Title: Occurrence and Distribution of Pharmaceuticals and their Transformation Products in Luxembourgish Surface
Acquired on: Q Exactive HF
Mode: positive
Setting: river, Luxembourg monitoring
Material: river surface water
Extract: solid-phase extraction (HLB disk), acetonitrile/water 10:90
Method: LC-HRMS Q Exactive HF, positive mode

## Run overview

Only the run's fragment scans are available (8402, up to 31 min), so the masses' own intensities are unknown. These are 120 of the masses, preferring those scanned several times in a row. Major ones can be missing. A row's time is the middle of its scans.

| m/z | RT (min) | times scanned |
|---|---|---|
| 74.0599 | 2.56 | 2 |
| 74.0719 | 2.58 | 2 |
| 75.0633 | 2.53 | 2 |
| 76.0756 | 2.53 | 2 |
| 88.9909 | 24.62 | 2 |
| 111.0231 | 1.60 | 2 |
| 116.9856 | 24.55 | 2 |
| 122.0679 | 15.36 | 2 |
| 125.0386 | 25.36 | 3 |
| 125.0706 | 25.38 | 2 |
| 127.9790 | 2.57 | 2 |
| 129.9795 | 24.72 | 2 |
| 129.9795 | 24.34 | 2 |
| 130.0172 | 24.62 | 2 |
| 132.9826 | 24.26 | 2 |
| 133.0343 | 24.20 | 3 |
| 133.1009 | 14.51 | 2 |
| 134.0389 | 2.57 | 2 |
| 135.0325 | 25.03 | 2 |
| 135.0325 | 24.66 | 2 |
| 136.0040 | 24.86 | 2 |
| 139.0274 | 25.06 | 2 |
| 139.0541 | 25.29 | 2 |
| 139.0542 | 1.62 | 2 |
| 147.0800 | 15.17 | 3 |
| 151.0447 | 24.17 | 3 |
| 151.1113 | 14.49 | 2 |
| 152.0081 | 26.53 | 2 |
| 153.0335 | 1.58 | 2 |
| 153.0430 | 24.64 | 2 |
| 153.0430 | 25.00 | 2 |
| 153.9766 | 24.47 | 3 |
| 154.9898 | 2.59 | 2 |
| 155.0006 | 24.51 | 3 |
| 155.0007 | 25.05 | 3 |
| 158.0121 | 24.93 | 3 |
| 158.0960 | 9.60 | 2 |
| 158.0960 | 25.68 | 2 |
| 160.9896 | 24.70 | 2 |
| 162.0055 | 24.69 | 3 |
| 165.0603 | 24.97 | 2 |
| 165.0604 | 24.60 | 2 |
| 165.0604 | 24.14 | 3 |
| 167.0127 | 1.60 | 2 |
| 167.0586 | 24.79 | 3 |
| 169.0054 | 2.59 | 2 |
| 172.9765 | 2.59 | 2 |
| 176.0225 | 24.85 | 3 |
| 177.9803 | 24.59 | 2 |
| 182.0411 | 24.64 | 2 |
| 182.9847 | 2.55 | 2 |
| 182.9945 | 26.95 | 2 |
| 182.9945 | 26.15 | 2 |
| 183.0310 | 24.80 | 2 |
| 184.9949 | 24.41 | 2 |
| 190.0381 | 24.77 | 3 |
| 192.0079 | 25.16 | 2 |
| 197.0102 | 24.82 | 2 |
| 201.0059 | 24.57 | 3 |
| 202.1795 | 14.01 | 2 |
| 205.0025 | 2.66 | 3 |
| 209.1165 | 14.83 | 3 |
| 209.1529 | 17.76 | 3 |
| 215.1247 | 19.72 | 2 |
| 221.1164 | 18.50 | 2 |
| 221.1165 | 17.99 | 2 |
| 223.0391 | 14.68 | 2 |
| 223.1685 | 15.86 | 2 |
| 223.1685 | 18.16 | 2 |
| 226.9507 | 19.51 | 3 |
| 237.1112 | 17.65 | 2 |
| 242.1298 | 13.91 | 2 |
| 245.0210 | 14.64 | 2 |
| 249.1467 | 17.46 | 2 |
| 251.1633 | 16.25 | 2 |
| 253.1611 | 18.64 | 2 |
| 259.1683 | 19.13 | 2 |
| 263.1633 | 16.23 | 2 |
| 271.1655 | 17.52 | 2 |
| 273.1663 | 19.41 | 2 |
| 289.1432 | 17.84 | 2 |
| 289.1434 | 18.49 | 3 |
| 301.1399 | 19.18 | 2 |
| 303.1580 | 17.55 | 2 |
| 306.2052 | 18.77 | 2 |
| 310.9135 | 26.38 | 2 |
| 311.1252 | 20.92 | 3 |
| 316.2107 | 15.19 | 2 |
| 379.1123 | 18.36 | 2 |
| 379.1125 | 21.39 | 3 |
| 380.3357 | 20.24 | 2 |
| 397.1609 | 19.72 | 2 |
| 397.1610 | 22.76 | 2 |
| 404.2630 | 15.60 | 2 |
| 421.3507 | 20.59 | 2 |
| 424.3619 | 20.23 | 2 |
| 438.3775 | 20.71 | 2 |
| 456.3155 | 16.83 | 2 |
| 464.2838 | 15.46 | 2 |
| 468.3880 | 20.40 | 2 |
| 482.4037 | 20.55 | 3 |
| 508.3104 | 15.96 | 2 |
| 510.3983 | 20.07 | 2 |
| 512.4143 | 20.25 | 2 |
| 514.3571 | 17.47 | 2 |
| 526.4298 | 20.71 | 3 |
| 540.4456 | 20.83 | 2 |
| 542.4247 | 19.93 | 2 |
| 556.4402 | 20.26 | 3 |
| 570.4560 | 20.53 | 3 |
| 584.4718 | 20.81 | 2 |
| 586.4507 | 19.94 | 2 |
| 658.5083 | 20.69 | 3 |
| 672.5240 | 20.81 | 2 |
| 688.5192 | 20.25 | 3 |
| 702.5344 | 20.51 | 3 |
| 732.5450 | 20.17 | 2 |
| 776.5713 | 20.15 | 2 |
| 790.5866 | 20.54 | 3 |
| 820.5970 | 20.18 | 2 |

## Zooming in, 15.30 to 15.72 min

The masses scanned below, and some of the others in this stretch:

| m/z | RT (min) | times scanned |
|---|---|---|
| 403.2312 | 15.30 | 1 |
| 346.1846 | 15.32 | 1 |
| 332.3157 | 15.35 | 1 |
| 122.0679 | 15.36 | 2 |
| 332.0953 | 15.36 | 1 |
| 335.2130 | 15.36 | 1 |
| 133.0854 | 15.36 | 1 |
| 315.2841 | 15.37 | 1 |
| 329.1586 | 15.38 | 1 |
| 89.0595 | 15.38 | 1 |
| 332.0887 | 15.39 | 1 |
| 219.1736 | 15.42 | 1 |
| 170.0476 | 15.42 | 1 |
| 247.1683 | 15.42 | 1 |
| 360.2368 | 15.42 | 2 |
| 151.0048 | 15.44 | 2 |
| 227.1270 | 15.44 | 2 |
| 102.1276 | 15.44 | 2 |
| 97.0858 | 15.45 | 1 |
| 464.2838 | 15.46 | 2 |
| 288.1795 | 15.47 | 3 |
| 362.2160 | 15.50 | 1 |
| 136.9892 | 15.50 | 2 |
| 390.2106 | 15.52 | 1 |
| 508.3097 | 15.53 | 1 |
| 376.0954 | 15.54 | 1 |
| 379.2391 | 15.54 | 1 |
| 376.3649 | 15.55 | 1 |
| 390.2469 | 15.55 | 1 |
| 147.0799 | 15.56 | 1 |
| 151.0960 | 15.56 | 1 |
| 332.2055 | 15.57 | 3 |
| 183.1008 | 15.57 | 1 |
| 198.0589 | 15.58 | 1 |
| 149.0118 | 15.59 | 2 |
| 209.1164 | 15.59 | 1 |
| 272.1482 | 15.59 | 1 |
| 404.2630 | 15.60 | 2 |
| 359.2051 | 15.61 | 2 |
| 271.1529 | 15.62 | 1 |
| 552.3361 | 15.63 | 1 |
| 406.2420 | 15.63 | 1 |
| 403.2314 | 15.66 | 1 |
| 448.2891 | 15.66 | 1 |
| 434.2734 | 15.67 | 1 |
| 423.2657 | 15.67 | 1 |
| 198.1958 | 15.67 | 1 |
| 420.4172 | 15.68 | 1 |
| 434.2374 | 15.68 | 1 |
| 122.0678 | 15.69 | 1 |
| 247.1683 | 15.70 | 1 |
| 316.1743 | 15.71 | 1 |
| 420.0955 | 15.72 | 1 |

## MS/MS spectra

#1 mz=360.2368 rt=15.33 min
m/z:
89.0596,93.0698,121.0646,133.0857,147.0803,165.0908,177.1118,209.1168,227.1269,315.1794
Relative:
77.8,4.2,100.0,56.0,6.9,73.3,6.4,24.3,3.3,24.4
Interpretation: [M+NH4]+ of C18H30O6; a weak lead is CCOCCOCCOCCOCCOCCOc1ccccc1 or something close to it. (p = 0.51).
Peak assignments:
  315.1794 C16H27O6+ (C2H7N lost)
  177.1118 C8H17O4+
  165.0908 C10H13O2+
  147.0803 C10H11O+
  133.0857 C6H13O3+
  121.0646 C8H9O+
  93.0698 C7H9+
  89.0596 C4H9O2+
Structure candidates for C18H30O6 [M+NH4]+, most likely first:
  CCOCCOCCOCCOCCOCCOc1ccccc1 0.30
  CCc1ccccc1OCCOCCOCCOCCOCCO 0.05
  something else 0.65

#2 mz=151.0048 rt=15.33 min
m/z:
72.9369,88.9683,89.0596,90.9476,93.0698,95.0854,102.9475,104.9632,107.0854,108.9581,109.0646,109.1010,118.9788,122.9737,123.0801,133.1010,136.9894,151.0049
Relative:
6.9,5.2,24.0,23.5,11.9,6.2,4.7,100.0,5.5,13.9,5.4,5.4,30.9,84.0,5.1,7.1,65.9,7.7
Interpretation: Reads as inorganic or metal-containing ion. (p = 0.80)

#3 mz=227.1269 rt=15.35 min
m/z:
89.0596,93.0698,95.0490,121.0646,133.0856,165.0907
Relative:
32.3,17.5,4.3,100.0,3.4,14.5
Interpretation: Ion C12H19O4+, likely [M+H]+ of C12H18O4; structure open. (p = 0.80).
Peak assignments:
  165.0907 C10H13O2+ (C2H6O2 lost)
  121.0646 C8H9O+
  95.0490 C6H7O+
  93.0698 C7H9+
  89.0596 C4H9O2+
Structure candidates for C12H18O4 [M+H]+, most likely first:
  2-[2-(2-phenoxyethoxy)ethoxy]ethanol, OCCOCCOCCOc1ccccc1 0.43
  something else 0.57

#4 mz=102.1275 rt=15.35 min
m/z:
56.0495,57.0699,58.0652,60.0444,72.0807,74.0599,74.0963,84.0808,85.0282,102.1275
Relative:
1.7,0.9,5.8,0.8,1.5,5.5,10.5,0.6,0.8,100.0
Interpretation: [M+H]+ of C6H15N; best candidate, uncertain: Triethylamine, CCN(CC)CC. (p = 0.56). Class: Organonitrogen compounds.
Peak assignments:
  102.1275 C6H16N+ precursor
  74.0963 C4H12N+ (C2H4 lost)
  72.0807 C4H10N+ (C2H6 lost)
  58.0652 C3H8N+ (C3H8 lost)
  57.0699 C4H9+ (C2H7N lost)
Structure candidates for C6H15N [M+H]+, most likely first:
  Triethylamine, CCN(CC)CC 0.56
  something else 0.44

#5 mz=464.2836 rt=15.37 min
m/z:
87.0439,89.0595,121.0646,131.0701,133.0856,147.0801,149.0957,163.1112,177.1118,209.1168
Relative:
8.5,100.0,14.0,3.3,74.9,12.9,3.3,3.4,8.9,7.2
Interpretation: By mass alone: 133.0856 C6H13O3+, 121.0646 C8H9O+, 89.0595 C4H9O2+, 87.0439 C4H7O2+. Commonly read as 133.0856 (polyethylene glycol unit), 89.0595 (polyethylene glycol unit), though other structures fit. Tentative formulas, best first: C22H42NO9+ 0.49.

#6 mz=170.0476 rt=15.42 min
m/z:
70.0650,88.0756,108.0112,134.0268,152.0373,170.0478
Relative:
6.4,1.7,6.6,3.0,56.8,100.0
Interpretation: [M+H]+ of C4H11NO4S; best candidate, uncertain: 2-(2-hydroxyethylamino)ethanesulfonic acid, O=S(=O)(O)CCNCCO. (p = 0.58). Class: Organic sulfonic acids and derivatives.
Peak assignments:
  170.0478 C4H12NO4S+ precursor
  152.0373 C4H10NO3S+ (H2O lost)
  134.0268 C4H8NO2S+ (2 H2O lost)
  108.0112 C2H6NO2S+ (C2H6O2 lost)
  70.0650 C4H8N+
Structure candidates for C4H11NO4S [M+H]+, most likely first:
  2-(2-hydroxyethylamino)ethanesulfonic acid, O=S(=O)(O)CCNCCO 0.58
  something else 0.42

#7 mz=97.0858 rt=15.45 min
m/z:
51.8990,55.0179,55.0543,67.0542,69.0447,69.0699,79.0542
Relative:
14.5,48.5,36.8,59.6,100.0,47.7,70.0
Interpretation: Unknown.

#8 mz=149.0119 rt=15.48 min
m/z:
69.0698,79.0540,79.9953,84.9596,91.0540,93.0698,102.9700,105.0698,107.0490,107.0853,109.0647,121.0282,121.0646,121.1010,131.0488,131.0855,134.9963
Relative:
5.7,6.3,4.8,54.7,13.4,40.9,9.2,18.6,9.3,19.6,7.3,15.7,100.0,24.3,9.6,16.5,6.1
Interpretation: Unassigned.

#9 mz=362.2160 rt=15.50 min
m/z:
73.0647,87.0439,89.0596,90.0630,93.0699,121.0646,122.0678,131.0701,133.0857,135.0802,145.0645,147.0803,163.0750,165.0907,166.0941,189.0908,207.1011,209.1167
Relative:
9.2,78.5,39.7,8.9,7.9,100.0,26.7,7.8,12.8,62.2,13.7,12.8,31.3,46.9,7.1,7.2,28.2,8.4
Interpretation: By mass alone: 135.0802 C9H11O+, 133.0857 C6H13O3+, 131.0701 C6H11O3+, 121.0646 C8H9O+, 93.0699 C7H9+, 89.0596 C4H9O2+, 87.0439 C4H7O2+, 73.0647 C4H9O+. Commonly read as 89.0596 (polyethylene glycol unit), though other structures fit. Tentative formulas, best first: C17H32NO7+ 0.28.

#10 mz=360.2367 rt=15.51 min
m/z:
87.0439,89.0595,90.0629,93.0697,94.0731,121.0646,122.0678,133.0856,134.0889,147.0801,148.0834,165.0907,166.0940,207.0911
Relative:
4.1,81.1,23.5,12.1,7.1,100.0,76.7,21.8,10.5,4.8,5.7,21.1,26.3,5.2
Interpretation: [M+NH4]+ of C18H30O6; a weak lead is CCOCCOCCOCCOCCOCCOc1ccccc1 or something close to it. (p = 0.51).
Peak assignments:
  165.0907 C10H13O2+
  147.0801 C10H11O+
  133.0856 C6H13O3+
  121.0646 C8H9O+
  93.0697 C7H9+
  89.0595 C4H9O2+
  87.0439 C4H7O2+
Structure candidates for C18H30O6 [M+NH4]+, most likely first:
  CCOCCOCCOCCOCCOCCOc1ccccc1 0.30
  CCc1ccccc1OCCOCCOCCOCCOCCO 0.05
  something else 0.65

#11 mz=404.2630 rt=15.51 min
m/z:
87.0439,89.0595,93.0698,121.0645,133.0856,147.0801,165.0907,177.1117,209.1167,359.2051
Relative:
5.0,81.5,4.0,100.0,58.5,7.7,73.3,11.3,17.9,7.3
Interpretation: Ion C20H38NO7+, likely [M+NH4]+ of C20H34O7; structure open. (p = 0.77).
Peak assignments:
  359.2051 C18H31O7+ (C2H7N lost)
  209.1167 C12H17O3+
  177.1117 C8H17O4+
  165.0907 C10H13O2+
  147.0801 C10H11O+
  133.0856 C6H13O3+
  121.0645 C8H9O+
  89.0595 C4H9O2+
  87.0439 C4H7O2+
Structure candidates for C20H34O7 [M+NH4]+, most likely first:
  CCOCCOCCOCCOCCOCCOCCOc1ccccc1 0.20
  something else 0.80

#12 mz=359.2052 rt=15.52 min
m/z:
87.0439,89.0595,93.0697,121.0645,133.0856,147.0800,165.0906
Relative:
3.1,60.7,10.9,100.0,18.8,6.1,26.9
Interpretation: [M+H]+ of C18H30O7; best candidate, uncertain: OCCOCCOCCOCCOCCOCCOc1ccccc1. (p = 0.68). Class: Phenol ethers.
Peak assignments:
  165.0906 C10H13O2+
  147.0800 C10H11O+
  133.0856 C6H13O3+
  121.0645 C8H9O+
  93.0697 C7H9+
  89.0595 C4H9O2+
Structure candidates for C18H30O7 [M+H]+, most likely first:
  OCCOCCOCCOCCOCCOCCOc1ccccc1 0.68
  something else 0.32

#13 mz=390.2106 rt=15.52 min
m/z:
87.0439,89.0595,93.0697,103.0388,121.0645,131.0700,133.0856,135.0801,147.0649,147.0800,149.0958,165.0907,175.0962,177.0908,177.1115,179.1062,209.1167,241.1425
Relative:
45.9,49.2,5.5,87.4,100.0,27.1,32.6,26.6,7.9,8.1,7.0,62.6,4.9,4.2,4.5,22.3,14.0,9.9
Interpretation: [M+NH4]+ of C18H28O8; best candidate, uncertain: O=C(O)COCCOCCOCCOCCOCCOc1ccccc1. (p = 0.53).
Peak assignments:
  241.1425 C13H21O4+
  209.1167 C12H17O3+
  179.1062 C11H15O2+
  177.1115 C8H17O4+
  177.0908 C11H13O2+
  175.0962 C8H15O4+
  165.0907 C10H13O2+
  149.0958 C10H13O+
  147.0800 C10H11O+
  147.0649 C6H11O4+
  135.0801 C9H11O+
  133.0856 C6H13O3+
  131.0700 C6H11O3+
  121.0645 C8H9O+
  103.0388 C4H7O3+
  93.0697 C7H9+
  89.0595 C4H9O2+
  87.0439 C4H7O2+
Structure candidates for C18H28O8 [M+NH4]+, most likely first:
  O=C(O)COCCOCCOCCOCCOCCOc1ccccc1 0.53
  something else 0.47

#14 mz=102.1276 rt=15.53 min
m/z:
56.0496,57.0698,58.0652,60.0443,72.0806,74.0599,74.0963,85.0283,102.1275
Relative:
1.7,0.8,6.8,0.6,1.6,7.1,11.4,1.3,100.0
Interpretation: [M+H]+ of C6H15N; best candidate, uncertain: Triethylamine, CCN(CC)CC. (p = 0.56). Class: Organonitrogen compounds.
Peak assignments:
  102.1275 C6H16N+ precursor
  74.0963 C4H12N+ (C2H4 lost)
  72.0806 C4H10N+ (C2H6 lost)
  58.0652 C3H8N+ (C3H8 lost)
  57.0698 C4H9+ (C2H7N lost)
Structure candidates for C6H15N [M+H]+, most likely first:
  Triethylamine, CCN(CC)CC 0.56
  something else 0.44

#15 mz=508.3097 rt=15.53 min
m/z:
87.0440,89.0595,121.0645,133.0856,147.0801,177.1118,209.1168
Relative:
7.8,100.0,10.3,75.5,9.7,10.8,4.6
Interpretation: [M+NH4]+ of C24H42O10, probably OCCOCCOCCOCCOCCOCCOCCOCCOCCOc1ccccc1. (p = 0.73). Class: Phenol ethers.
Peak assignments:
  209.1168 C12H17O3+ from *CCOCCOCCOc1ccccc1
  177.1118 C8H17O4+ from *CCOCCOCCOCCO
  147.0801 C10H11O+
  133.0856 C6H13O3+ from *CCOCCOCCO
  121.0645 C8H9O+ from *CCOc1ccccc1
  89.0595 C4H9O2+ from *CCOCCO
  87.0440 C4H7O2+
Structure candidates for C24H42O10 [M+NH4]+, most likely first:
  OCCOCCOCCOCCOCCOCCOCCOCCOCCOc1ccccc1 0.73
  something else 0.27

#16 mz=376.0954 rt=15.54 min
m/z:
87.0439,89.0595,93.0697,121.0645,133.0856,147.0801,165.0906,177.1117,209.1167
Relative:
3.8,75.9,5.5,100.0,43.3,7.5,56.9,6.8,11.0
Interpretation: By mass alone: 133.0856 C6H13O3+, 121.0645 C8H9O+, 93.0697 C7H9+, 89.0595 C4H9O2+. Commonly read as 133.0856 (polyethylene glycol unit), 89.0595 (polyethylene glycol unit), though other structures fit.

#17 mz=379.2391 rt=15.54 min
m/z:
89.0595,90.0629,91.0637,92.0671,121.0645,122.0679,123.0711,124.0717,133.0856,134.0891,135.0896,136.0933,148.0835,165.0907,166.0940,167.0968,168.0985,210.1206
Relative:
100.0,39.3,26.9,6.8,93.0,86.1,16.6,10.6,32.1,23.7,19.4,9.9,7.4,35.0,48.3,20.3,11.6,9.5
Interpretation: By mass alone: 133.0856 C6H13O3+, 121.0645 C8H9O+, 89.0595 C4H9O2+. Commonly read as 133.0856 (polyethylene glycol unit), 89.0595 (polyethylene glycol unit), though other structures fit.

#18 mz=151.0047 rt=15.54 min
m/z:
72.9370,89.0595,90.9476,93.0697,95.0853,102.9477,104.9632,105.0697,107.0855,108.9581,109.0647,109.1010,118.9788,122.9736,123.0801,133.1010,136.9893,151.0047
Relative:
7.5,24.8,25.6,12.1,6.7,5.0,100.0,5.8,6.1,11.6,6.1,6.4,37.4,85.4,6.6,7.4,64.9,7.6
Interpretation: Reads as inorganic or metal-containing ion. (p = 0.80)

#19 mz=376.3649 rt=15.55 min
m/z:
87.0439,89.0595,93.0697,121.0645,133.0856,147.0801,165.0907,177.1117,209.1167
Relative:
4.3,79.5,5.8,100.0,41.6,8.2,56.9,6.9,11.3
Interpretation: By mass alone: 133.0856 C6H13O3+, 121.0645 C8H9O+, 93.0697 C7H9+, 89.0595 C4H9O2+. Commonly read as 133.0856 (polyethylene glycol unit), 89.0595 (polyethylene glycol unit), though other structures fit.

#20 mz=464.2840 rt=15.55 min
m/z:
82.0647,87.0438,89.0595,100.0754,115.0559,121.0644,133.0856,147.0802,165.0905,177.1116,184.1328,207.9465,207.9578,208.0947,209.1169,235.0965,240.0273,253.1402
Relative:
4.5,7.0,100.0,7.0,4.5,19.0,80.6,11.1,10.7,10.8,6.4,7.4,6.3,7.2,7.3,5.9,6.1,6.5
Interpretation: By mass alone: 133.0856 C6H13O3+, 121.0644 C8H9O+, 100.0754 C5H10NO+, 89.0595 C4H9O2+, 87.0438 C4H7O2+. Commonly read as 133.0856 (polyethylene glycol unit), 89.0595 (polyethylene glycol unit), though other structures fit.

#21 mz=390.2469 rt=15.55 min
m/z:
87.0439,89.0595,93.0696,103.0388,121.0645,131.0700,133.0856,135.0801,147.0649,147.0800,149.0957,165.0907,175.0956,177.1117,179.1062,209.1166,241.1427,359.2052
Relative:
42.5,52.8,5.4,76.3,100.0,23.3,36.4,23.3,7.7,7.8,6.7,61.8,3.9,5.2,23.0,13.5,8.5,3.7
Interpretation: Tentative formulas, best first: C19H36NO7+ 0.58. Under C19H36NO7+: assigned ions: 241.1427 C13H21O4+, 209.1166 C12H17O3+, 179.1062 C11H15O2+, 177.1117 C8H17O4+, 165.0907 C10H13O2+, 149.0957 C10H13O+, 147.0800 C10H11O+, 147.0649 C6H11O4+, 135.0801 C9H11O+, 133.0856 C6H13O3+, 131.0700 C6H11O3+, 121.0645 C8H9O+, 103.0388 C4H7O3+, 93.0696 C7H9+, 89.0595 C4H9O2+, 87.0439 C4H7O2+.

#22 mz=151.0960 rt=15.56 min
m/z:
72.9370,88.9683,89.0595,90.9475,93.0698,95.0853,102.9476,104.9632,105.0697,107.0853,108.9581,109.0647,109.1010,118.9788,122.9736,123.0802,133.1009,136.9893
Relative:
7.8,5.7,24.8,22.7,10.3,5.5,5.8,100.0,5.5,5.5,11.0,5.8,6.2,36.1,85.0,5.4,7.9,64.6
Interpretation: Ion C6H15O4+, likely [M+H]+ of C6H14O4; structure open. Some main peaks are unassigned, so the spectrum may be mixed.

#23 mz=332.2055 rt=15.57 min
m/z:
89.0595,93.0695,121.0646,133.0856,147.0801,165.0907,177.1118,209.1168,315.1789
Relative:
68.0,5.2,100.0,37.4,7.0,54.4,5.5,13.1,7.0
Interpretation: [M+NH4]+ of C16H26O6, probably 2-[2-[2-[2-(2-phenoxyethoxy)ethoxy]ethoxy]ethoxy]ethanol, OCCOCCOCCOCCOCCOc1ccccc1. (p = 0.76). Class: Phenol ethers.
Peak assignments:
  315.1789 C16H27O6+ (NH3 lost)
  177.1118 C8H17O4+ from *CCOCCOCCOCCO
  165.0907 C10H13O2+ from *CCOCCOc1ccccc1
  147.0801 C10H11O+
  133.0856 C6H13O3+ from *CCOCCOCCO
  121.0646 C8H9O+ from *CCOc1ccccc1
  93.0695 C7H9+
  89.0595 C4H9O2+ from *CCOCCO
Structure candidates for C16H26O6 [M+NH4]+, most likely first:
  2-[2-[2-[2-(2-phenoxyethoxy)ethoxy]ethoxy]ethoxy]ethanol, OCCOCCOCCOCCOCCOc1ccccc1 0.76
  something else 0.24

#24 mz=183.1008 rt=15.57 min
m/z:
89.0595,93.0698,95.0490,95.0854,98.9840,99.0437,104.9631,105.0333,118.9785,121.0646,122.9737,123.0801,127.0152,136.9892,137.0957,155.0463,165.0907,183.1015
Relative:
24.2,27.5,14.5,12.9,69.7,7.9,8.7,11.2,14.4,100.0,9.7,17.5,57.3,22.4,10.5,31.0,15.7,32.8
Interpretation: Ion C10H15O3+, likely [M+H]+ of C10H14O3; structure open. (p = 0.82).
Peak assignments:
  183.1015 C10H15O3+ precursor
  165.0907 C10H13O2+ (H2O lost)
  137.0957 C9H13O+ (CH2O2 lost)
  123.0801 C8H11O+ (C2H4O2 lost)
  121.0646 C8H9O+ (C2H6O2 lost)
  105.0333 C7H5O+
  99.0437 C5H7O2+ (C5H8O lost)
  95.0854 C7H11+ (C3H4O3 lost)
  95.0490 C6H7O+ (C4H8O2 lost)
  93.0698 C7H9+ (C3H6O3 lost)
  89.0595 C4H9O2+ (C6H6O lost)
Structure candidates for C10H14O3 [M+H]+, most likely first:
  2-(2-phenoxyethoxy)ethanol, OCCOCCOc1ccccc1 0.22
  something else 0.78

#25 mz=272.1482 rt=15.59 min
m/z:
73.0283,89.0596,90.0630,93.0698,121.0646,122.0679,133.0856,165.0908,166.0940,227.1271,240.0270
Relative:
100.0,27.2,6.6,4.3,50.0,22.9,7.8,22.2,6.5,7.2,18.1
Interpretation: By mass alone: 133.0856 C6H13O3+, 121.0646 C8H9O+, 89.0596 C4H9O2+, 73.0283 C3H5O2+. Commonly read as 89.0596 (polyethylene glycol unit), though other structures fit. Tentative formulas, best first: C13H22NO5+ 0.37.

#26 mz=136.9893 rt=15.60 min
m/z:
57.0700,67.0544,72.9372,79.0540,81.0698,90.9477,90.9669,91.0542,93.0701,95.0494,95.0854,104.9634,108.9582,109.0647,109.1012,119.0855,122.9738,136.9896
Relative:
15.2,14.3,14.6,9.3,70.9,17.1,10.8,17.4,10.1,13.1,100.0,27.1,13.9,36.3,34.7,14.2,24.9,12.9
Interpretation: Likely iron adduct ion: FeC2H9O3+. This scan alone may not settle the call. (p = 0.95)

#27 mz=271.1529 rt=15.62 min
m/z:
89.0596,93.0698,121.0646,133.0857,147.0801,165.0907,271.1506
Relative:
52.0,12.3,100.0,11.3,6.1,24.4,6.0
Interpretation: [M+H]+ of C14H22O5, probably 2-[2-[2-(2-phenoxyethoxy)ethoxy]ethoxy]ethanol, OCCOCCOCCOCCOc1ccccc1. (p = 0.77). Class: Phenol ethers.
Peak assignments:
  271.1506 C14H23O5+ precursor
  165.0907 C10H13O2+ from *CCOCCOc1ccccc1
  147.0801 C10H11O+
  133.0857 C6H13O3+ from *CCOCCOCCO
  121.0646 C8H9O+ from *CCOc1ccccc1
  93.0698 C7H9+
  89.0596 C4H9O2+ from *CCOCCO
Structure candidates for C14H22O5 [M+H]+, most likely first:
  2-[2-[2-(2-phenoxyethoxy)ethoxy]ethoxy]ethanol, OCCOCCOCCOCCOc1ccccc1 0.77
  something else 0.23

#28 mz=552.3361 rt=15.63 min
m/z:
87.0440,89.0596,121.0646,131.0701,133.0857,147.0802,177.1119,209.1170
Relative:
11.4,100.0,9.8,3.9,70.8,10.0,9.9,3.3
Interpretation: Best ion formula, uncertain: C24H51NNaO11+. Another ion of the same compound would help confirm this. (p = 0.52).
Peak assignments:
  177.1119 C8H17O4+
  147.0802 C10H11O+
  133.0857 C6H13O3+
  121.0646 C8H9O+
  89.0596 C4H9O2+
  87.0440 C4H7O2+

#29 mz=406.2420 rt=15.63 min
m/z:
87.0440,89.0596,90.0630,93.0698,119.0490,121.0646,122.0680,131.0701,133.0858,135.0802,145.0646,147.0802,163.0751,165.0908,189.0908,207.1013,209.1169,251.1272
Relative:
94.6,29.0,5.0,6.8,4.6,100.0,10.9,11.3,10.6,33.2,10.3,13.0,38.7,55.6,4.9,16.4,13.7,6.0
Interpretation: By mass alone: 135.0802 C9H11O+, 133.0858 C6H13O3+, 131.0701 C6H11O3+, 121.0646 C8H9O+, 93.0698 C7H9+, 89.0596 C4H9O2+, 87.0440 C4H7O2+. Commonly read as 89.0596 (polyethylene glycol unit), though other structures fit. Tentative formulas, best first: C19H36NO8+ 0.36.

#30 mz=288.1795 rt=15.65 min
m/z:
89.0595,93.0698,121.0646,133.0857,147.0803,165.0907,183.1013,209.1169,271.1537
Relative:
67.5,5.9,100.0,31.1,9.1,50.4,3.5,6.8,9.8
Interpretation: [M+NH4]+ of C14H22O5, probably 2-[2-[2-(2-phenoxyethoxy)ethoxy]ethoxy]ethanol, OCCOCCOCCOCCOc1ccccc1. (p = 0.75).
Peak assignments:
  271.1537 C14H23O5+ (NH3 lost)
  209.1169 C12H17O3+ from *CCOCCOCCOc1ccccc1
  147.0803 C10H11O+
  133.0857 C6H13O3+ from *CCOCCOCCO
  121.0646 C8H9O+ from *CCOc1ccccc1
  93.0698 C7H9+
  89.0595 C4H9O2+ from *CCOCCO
Structure candidates for C14H22O5 [M+NH4]+, most likely first:
  2-[2-[2-(2-phenoxyethoxy)ethoxy]ethoxy]ethanol, OCCOCCOCCOCCOc1ccccc1 0.75
  something else 0.25

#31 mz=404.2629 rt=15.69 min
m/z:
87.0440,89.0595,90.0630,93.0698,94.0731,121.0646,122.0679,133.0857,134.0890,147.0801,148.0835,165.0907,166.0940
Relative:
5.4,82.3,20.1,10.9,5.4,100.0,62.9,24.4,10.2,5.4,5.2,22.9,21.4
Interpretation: Best ion formula, uncertain: C18H39NNaO7+. Another ion of the same compound would help confirm this. (p = 0.71).
Peak assignments:
  165.0907 C10H13O2+
  147.0801 C10H11O+
  133.0857 C6H13O3+
  121.0646 C8H9O+
  93.0698 C7H9+
  89.0595 C4H9O2+
  87.0440 C4H7O2+

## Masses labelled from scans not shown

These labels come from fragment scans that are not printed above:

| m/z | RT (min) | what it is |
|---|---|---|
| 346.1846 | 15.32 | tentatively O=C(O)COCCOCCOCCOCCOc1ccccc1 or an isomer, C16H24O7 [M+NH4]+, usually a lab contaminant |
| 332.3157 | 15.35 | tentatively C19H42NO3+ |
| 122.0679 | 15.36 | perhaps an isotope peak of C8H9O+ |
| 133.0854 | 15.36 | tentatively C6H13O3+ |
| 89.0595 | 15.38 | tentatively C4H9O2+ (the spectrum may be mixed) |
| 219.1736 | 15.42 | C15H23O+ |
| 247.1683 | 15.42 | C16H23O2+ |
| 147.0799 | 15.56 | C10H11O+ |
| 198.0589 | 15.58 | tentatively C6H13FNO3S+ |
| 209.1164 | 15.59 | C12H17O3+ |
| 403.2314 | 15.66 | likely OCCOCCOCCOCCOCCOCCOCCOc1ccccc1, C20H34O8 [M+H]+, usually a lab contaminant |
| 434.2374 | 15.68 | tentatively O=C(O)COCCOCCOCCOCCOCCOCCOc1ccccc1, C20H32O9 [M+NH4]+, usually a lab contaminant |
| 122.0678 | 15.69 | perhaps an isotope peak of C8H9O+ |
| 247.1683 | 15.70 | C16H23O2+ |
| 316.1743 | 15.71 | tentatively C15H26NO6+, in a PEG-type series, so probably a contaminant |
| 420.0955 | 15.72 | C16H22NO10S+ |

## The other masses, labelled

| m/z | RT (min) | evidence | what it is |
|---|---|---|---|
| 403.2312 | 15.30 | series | likely an ethoxylated polymer, one of a series 44.026 Da apart in neutral mass |
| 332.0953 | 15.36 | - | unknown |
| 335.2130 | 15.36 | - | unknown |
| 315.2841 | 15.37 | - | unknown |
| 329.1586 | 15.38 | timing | probably [M+H]+ of the molecule that gives 346.1846 (tentatively O=C(O)COCCOCCOCCOCCOc1ccccc1 or an isomer), usually a lab contaminant |
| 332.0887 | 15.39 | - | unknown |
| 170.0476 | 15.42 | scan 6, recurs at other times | tentatively 2-(2-hydroxyethylamino)ethanesulfonic acid, C4H11NO4S [M+H]+ (perhaps background, or a peak's tail) |
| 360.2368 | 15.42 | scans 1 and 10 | tentatively CCOCCOCCOCCOCCOCCOc1ccccc1 or an isomer, C18H30O6 [M+NH4]+, usually a lab contaminant |
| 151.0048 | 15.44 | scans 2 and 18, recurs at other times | probably an inorganic or metal-containing ion (perhaps background, or a peak's tail) |
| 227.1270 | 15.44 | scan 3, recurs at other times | probably C12H18O4 [M+H]+ (perhaps background, or a peak's tail) |
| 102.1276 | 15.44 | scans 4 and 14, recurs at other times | tentatively Triethylamine, C6H15N [M+H]+, usually a lab contaminant (perhaps background, or a peak's tail) |
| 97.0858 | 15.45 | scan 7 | unknown |
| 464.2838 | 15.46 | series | likely an ethoxylated polymer, one of a series 44.026 Da apart in neutral mass |
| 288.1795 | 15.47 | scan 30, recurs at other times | likely 2-[2-[2-(2-phenoxyethoxy)ethoxy]ethoxy]ethanol, C14H22O5 [M+NH4]+, usually a lab contaminant (perhaps background, or a peak's tail) |
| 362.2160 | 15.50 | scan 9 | unknown |
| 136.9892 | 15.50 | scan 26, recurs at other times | probably an iron adduct ion (perhaps background, or a peak's tail) |
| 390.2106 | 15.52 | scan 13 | tentatively O=C(O)COCCOCCOCCOCCOCCOc1ccccc1, C18H28O8 [M+NH4]+, usually a lab contaminant |
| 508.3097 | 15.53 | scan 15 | likely OCCOCCOCCOCCOCCOCCOCCOCCOCCOc1ccccc1, C24H42O10 [M+NH4]+, usually a lab contaminant |
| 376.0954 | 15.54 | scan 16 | unknown |
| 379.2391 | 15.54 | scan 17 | unknown |
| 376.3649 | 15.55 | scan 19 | unknown |
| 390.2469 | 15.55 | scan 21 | unknown |
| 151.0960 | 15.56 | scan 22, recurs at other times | probably C6H14O4 [M+H]+ (the spectrum may be mixed) (perhaps background, or a peak's tail) |
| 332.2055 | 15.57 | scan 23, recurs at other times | likely 2-[2-[2-[2-(2-phenoxyethoxy)ethoxy]ethoxy]ethoxy]ethanol, C16H26O6 [M+NH4]+, usually a lab contaminant (perhaps background, or a peak's tail) |
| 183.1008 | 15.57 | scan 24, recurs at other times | probably C10H14O3 [M+H]+ (perhaps background, or a peak's tail) |
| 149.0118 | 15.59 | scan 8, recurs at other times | unknown (perhaps background, or a peak's tail) |
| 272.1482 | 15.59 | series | likely an ethoxylated polymer, one of a series 44.026 Da apart in neutral mass |
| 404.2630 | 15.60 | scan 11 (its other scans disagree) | probably C20H34O7 [M+NH4]+, in a PEG-type series, so probably a contaminant |
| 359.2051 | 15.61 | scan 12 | tentatively OCCOCCOCCOCCOCCOCCOc1ccccc1, C18H30O7 [M+H]+, usually a lab contaminant |
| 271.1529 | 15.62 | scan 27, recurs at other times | likely 2-[2-[2-(2-phenoxyethoxy)ethoxy]ethoxy]ethanol, C14H22O5 [M+H]+, usually a lab contaminant (perhaps background, or a peak's tail) |
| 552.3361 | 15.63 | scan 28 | tentatively C24H51NNaO11+, in a PEG-type series, so probably a contaminant |
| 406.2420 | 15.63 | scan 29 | unknown |
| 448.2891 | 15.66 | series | likely an ethoxylated polymer, one of a series 44.026 Da apart in neutral mass |
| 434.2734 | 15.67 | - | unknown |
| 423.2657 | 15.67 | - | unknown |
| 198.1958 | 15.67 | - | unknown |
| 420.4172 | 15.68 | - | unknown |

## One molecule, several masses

- At 15.32 min, 2 masses probably come from one molecule, tentatively O=C(O)COCCOCCOCCOCCOc1ccccc1 or an isomer (C16H24O7), usually a lab contaminant: 346.1846 [M+NH4]+ and 329.1586 [M+H]+.